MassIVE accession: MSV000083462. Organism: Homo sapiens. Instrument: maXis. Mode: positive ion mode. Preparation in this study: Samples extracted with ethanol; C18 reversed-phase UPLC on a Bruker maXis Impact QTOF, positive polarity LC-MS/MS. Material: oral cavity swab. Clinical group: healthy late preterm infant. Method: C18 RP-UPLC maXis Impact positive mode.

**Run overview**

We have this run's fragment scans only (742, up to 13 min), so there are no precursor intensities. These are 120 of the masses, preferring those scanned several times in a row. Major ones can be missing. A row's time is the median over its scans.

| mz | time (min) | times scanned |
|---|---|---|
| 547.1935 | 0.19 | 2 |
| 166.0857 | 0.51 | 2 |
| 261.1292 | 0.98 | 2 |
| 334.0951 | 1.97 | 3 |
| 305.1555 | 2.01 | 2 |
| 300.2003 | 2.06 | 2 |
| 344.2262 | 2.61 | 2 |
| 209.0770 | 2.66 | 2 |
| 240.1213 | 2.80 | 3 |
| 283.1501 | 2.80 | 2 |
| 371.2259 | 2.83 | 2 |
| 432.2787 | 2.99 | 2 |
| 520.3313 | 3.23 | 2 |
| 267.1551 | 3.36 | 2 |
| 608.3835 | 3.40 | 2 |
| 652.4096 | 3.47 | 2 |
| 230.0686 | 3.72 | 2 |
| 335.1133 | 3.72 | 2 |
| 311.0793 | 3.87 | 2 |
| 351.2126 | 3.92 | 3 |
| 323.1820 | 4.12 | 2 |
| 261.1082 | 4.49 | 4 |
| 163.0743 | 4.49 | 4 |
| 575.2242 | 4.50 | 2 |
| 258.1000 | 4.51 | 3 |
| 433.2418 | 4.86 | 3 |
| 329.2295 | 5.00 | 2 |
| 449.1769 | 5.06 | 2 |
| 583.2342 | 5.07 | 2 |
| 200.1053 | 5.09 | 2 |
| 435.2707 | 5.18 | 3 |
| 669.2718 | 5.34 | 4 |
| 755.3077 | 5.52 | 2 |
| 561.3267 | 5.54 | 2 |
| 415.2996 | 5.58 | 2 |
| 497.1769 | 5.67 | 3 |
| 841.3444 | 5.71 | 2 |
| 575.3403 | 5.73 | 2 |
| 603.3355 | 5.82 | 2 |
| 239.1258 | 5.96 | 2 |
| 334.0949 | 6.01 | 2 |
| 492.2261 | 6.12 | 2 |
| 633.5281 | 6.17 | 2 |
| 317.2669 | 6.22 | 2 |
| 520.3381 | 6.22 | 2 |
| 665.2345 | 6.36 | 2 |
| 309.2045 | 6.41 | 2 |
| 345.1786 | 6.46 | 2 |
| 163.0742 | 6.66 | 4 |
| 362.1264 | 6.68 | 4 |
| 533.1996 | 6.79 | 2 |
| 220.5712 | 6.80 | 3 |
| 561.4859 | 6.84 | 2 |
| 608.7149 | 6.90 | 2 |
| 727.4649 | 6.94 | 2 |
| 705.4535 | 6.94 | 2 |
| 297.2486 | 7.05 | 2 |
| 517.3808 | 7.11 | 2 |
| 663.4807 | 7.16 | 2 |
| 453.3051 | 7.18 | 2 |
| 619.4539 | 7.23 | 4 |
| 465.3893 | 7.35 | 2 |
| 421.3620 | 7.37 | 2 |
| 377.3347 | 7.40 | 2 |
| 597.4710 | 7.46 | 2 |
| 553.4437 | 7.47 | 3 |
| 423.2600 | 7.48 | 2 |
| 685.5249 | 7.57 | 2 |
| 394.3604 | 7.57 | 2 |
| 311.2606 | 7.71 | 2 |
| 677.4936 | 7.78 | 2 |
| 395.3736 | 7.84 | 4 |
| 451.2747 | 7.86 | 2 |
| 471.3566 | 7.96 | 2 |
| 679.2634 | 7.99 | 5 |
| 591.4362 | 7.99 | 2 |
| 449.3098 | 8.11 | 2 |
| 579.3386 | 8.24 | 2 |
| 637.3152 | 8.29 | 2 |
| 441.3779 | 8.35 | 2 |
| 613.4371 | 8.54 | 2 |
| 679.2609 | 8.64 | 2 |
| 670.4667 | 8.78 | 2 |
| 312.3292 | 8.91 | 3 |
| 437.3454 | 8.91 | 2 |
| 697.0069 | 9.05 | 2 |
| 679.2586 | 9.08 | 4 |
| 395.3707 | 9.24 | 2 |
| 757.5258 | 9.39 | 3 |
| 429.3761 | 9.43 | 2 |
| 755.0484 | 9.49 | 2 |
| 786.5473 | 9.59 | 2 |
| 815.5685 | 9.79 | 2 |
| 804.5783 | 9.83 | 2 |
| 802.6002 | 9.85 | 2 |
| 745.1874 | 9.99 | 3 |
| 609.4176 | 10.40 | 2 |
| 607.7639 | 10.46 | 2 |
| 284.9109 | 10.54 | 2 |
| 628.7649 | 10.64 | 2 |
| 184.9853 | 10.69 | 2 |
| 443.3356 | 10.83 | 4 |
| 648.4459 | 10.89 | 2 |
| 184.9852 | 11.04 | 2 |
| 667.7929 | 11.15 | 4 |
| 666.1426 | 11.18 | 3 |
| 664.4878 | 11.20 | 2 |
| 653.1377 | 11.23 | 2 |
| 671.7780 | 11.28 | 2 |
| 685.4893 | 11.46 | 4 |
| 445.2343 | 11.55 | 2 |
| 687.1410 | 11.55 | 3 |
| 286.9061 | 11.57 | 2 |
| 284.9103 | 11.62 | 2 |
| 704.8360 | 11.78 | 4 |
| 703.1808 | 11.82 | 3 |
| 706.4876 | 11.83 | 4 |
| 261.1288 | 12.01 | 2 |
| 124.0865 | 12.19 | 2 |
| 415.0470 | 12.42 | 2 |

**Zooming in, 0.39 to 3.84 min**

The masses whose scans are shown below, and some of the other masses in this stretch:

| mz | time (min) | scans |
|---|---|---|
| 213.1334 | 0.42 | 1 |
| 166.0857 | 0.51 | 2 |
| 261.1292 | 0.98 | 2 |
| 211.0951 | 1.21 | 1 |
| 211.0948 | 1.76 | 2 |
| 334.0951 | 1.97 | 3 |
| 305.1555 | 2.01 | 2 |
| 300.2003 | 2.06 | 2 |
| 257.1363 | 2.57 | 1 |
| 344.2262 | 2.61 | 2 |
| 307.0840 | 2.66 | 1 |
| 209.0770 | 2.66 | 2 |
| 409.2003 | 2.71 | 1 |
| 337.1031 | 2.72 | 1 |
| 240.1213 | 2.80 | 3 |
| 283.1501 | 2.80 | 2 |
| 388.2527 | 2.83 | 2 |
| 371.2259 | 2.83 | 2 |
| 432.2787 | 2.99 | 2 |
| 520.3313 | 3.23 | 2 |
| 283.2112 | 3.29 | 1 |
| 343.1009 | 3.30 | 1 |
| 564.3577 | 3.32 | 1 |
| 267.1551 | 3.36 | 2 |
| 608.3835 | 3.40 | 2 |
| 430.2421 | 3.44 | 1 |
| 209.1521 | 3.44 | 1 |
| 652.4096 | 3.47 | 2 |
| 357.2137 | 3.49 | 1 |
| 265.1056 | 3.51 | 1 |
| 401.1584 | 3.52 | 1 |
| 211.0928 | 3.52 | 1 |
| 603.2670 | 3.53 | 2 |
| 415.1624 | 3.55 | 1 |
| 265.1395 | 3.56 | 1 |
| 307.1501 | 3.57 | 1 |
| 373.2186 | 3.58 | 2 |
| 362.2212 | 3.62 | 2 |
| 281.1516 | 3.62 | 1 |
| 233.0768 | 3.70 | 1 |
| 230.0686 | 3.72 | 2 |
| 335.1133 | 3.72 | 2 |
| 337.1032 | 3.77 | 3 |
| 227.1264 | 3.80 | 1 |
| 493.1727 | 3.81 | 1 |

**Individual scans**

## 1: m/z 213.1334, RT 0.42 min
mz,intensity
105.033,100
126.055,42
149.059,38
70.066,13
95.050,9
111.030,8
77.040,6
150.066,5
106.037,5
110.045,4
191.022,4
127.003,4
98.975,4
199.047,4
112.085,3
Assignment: Fragments with one fitting formula: 70.066 C4H8N+. Candidate ion formulas, none certain: C9H17N4O2+ 0.13.

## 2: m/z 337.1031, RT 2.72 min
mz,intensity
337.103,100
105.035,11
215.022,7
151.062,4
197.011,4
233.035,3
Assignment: Best ion formula, uncertain: C18H18NaO5+. This scan alone may not settle the call.

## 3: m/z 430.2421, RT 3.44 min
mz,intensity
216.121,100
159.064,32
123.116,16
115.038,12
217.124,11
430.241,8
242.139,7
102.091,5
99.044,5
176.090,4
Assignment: Likely COC(=O)CCC(=O)OCCN1C(C)(C)CC(OC(=O)CCC(=O)OC)CC1(C)C (C21H35NO8, [M+H]+). Likely class: Carboxylic acids and derivatives.
Ranked candidates for C21H35NO8 [M+H]+:
  COC(=O)CCC(=O)OCCN1C(C)(C)CC(OC(=O)CCC(=O)OC)CC1(C)C, p=78%
  not listed, p=22%
Peak assignments:
  430.241: C21H36NO8+ precursor
  242.139: C12H20NO4+
  216.121: C10H18NO4+
  176.090: C7H14NO4+
  159.064: C7H11O4+ from *CCOC(=O)CCC(=O)OC
  123.116: C9H15+
  115.038: C5H7O3+ from *C(=O)CCC(=O)OC
  102.091: C5H12NO+
  99.044: C5H7O2+

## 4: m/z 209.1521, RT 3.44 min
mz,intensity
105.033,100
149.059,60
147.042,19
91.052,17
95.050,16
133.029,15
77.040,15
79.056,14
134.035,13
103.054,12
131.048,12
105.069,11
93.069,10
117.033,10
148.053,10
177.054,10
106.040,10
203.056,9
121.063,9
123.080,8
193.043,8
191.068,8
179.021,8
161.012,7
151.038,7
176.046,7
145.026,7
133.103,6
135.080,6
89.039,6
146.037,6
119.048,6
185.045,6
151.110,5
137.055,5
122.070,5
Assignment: Best ion formula, uncertain: C13H21O2+. This scan alone may not settle the call.
Peak assignments:
  151.110: C10H15O+
  135.080: C9H11O+
  123.080: C8H11O+
  121.063: C8H9O+
  105.069: C8H9+
  105.033: C7H5O+
  103.054: C8H7+
  95.050: C6H7O+
  93.069: C7H9+
  91.052: C7H7+
  89.039: C7H5+
  77.040: C6H5+

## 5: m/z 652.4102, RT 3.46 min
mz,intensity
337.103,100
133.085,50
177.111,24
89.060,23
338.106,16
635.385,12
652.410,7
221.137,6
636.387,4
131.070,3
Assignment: Ion formula C28H62NO15+; adduct and structure open.

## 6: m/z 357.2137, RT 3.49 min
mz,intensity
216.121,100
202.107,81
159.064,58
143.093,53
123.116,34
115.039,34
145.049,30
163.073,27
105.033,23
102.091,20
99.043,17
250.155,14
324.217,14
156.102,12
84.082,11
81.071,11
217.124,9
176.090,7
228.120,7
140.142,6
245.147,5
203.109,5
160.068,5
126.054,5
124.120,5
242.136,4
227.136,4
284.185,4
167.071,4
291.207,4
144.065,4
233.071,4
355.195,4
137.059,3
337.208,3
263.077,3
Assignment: Fragments with one fitting formula: 140.142 C9H18N+, 84.082 C5H10N+, 81.071 C6H9+.

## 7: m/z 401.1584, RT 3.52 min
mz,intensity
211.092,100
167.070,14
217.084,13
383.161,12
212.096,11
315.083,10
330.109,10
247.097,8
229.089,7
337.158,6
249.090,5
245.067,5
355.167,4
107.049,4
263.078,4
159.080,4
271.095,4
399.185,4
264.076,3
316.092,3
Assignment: Best ion formula, uncertain: C22H25O7+. Some main peaks are unassigned, so the spectrum may be mixed.

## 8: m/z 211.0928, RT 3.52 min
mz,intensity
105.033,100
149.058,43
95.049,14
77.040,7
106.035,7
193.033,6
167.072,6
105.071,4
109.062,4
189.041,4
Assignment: Tentatively Azelaic acid, O=C(O)CCCCCCCC(=O)O (C9H16O4, [M+Na]+). Another ion of the same compound would help confirm this.
Peak assignments:
  105.071: C8H9+
  105.033: C7H5O+
  95.049: C6H7O+
  77.040: C6H5+

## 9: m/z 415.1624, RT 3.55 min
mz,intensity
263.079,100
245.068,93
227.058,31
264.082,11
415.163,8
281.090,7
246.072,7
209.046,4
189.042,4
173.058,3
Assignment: Best ion formula, uncertain: C19H27O10+. Possibly formed in the source. Some main peaks are unassigned, so the spectrum may be mixed.

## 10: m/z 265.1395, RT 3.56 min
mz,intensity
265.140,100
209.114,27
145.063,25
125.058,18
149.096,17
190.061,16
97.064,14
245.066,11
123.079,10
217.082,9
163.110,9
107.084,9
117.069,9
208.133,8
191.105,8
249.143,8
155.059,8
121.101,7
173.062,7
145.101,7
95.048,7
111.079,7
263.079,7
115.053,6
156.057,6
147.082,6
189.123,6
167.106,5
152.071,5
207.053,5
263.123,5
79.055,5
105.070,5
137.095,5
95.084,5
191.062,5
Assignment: Ion C13H22NaO4+, likely [M+Na]+ of C13H22O4; structure open.
Peak assignments:
  265.140: C13H22NaO4+ precursor
  189.123: C11H18NaO+
  167.106: C10H15O2+
  149.096: C10H13O+
  145.101: C11H13+
  137.095: C9H13O+
  121.101: C9H13+
  117.069: C9H9+
  115.053: C9H7+
  105.070: C8H9+
  97.064: C6H9O+
  95.048: C6H7O+
  79.055: C6H7+

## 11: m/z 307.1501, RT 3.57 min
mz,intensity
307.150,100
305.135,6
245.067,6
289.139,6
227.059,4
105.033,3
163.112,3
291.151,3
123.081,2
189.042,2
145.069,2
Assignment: Best ion formula, uncertain: C15H24NaO5+. This scan alone may not settle the call.

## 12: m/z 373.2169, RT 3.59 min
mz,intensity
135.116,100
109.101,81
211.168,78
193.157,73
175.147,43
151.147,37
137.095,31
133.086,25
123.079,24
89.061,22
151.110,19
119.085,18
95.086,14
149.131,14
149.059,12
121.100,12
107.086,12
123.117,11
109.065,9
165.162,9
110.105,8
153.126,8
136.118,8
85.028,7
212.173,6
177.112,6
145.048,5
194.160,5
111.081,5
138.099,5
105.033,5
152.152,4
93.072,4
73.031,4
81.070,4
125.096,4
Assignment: Fragments with one fitting formula: 123.117 C9H15+, 107.086 C8H11+, 95.086 C7H11+, 89.061 C4H9O2+. Commonly read as 89.061 (polyethylene glycol unit), though other structures fit.

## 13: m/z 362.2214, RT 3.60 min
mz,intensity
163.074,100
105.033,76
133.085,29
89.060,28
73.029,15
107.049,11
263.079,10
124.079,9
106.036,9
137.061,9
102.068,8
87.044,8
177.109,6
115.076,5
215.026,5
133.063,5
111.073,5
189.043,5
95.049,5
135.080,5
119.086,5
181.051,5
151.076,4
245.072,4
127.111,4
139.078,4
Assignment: Fragments with one fitting formula: 89.060 C4H9O2+, 87.044 C4H7O2+, 73.029 C3H5O2+. Commonly read as 89.060 (polyethylene glycol unit), though other structures fit.

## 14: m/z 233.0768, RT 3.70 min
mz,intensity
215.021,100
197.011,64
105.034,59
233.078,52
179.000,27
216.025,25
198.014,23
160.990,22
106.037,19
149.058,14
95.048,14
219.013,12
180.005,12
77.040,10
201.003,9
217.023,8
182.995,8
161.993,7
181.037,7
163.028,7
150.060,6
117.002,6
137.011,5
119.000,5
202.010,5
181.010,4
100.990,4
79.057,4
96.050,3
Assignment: Ion formula C11H14NaO4+; adduct and structure open. Another ion of the same compound would help confirm this. Some main peaks are unassigned, so the spectrum may be mixed.

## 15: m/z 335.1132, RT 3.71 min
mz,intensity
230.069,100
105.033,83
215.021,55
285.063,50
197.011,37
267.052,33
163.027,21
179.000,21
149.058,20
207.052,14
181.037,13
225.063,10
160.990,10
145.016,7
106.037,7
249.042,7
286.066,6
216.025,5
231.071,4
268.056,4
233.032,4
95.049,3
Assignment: Likely metal adduct ion.

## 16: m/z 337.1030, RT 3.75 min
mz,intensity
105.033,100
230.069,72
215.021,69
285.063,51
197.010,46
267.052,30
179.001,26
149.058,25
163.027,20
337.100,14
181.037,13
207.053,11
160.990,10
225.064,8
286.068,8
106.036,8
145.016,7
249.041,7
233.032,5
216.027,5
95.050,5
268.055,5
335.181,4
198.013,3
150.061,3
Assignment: Likely Diethylene glycol dibenzoate, O=C(OCCOCCOC(=O)c1ccccc1)c1ccccc1 (C18H18O5, [M+Na]+). Some main peaks are unassigned, so the spectrum may be mixed.

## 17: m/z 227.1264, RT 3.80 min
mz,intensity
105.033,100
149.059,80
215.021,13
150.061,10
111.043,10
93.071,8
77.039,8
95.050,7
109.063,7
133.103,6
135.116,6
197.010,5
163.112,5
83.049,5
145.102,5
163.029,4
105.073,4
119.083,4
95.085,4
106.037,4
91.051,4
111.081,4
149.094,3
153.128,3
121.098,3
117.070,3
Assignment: Ion C12H19O4+, likely [M+H]+ of C12H18O4; structure open.
Peak assignments:
  163.112: C11H15O+
  149.059: C9H9O2+
  145.102: C11H13+
  135.116: C10H15+
  111.043: C6H7O2+
  109.063: C7H9O+
  105.033: C7H5O+
  95.050: C6H7O+
  93.071: C7H9+
  83.049: C5H7O+
  77.039: C6H5+

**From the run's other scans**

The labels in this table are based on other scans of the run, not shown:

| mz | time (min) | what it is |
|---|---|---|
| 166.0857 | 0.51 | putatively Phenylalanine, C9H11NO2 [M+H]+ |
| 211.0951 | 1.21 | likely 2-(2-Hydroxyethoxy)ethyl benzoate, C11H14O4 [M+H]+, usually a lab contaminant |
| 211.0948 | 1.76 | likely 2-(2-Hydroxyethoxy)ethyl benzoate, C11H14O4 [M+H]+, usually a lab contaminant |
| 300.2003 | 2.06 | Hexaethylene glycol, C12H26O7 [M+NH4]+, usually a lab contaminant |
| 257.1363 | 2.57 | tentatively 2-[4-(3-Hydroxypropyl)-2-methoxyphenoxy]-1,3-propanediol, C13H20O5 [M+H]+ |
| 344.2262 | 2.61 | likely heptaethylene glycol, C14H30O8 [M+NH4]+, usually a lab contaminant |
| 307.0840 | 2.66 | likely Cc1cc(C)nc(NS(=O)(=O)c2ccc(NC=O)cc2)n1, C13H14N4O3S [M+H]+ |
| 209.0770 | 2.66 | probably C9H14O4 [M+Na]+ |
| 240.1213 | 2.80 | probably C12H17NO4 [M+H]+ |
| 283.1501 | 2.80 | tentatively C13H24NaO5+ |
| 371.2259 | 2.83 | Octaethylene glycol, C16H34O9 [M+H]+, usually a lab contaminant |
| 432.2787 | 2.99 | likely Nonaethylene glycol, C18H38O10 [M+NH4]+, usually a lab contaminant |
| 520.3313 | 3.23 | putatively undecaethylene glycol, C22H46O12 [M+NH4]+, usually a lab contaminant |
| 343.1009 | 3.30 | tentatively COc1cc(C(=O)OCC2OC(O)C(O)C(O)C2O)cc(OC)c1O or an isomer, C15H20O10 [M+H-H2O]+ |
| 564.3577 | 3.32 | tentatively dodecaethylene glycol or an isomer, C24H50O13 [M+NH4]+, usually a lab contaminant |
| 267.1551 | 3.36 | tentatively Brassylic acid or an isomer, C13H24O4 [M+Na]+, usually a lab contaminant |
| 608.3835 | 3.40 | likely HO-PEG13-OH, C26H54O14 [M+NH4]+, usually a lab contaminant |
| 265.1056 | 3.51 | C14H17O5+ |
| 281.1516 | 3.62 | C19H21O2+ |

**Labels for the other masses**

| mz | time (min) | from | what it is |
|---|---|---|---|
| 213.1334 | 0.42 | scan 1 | unknown |
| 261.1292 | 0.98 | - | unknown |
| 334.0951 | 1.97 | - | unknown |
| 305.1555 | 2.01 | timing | probably [M+Na]+ of the molecule that gives 300.2003 (Hexaethylene glycol), usually a lab contaminant |
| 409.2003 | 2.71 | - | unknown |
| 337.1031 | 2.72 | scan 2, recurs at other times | tentatively C18H18NaO5+ (perhaps background, or a peak's tail) |
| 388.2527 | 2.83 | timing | probably [M+NH4]+ of the molecule that gives 371.2259 (Octaethylene glycol), usually a lab contaminant |
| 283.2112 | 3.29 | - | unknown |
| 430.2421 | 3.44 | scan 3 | likely COC(=O)CCC(=O)OCCN1C(C)(C)CC(OC(=O)CCC(=O)OC)CC1(C)C, C21H35NO8 [M+H]+, usually a lab contaminant |
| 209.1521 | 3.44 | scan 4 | tentatively C13H21O2+ |
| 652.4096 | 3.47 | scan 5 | probably C28H62NO15+ |
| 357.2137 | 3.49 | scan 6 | unknown |
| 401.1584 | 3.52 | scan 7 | tentatively C22H25O7+ (the spectrum may be mixed) |
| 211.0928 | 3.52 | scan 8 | tentatively Azelaic acid, C9H16O4 [M+Na]+ |
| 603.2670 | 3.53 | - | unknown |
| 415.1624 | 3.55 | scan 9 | tentatively C19H27O10+ (the spectrum may be mixed) |
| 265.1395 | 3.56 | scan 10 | probably C13H22O4 [M+Na]+ |
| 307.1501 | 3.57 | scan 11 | tentatively C15H24NaO5+ |
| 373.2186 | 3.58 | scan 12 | unknown |
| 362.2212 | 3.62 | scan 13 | unknown |
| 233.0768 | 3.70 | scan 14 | probably C11H14NaO4+ (the spectrum may be mixed) |
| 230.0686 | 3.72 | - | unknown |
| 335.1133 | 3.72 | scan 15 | probably a metal adduct ion |
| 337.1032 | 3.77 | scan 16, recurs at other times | likely Diethylene glycol dibenzoate, C18H18O5 [M+Na]+ (the spectrum may be mixed), usually a lab contaminant (perhaps background, or a peak's tail) |
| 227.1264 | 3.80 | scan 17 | probably C12H18O4 [M+H]+ |
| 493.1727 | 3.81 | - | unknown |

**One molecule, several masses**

- At 2.06 min, 2 masses probably come from one molecule, Hexaethylene glycol (C12H26O7), usually a lab contaminant: 300.2003 [M+NH4]+ and 305.1555 [M+Na]+.
- At 2.83 min, 2 masses probably come from one molecule, Octaethylene glycol (C16H34O9), usually a lab contaminant: 371.2259 [M+H]+ and 388.2527 [M+NH4]+.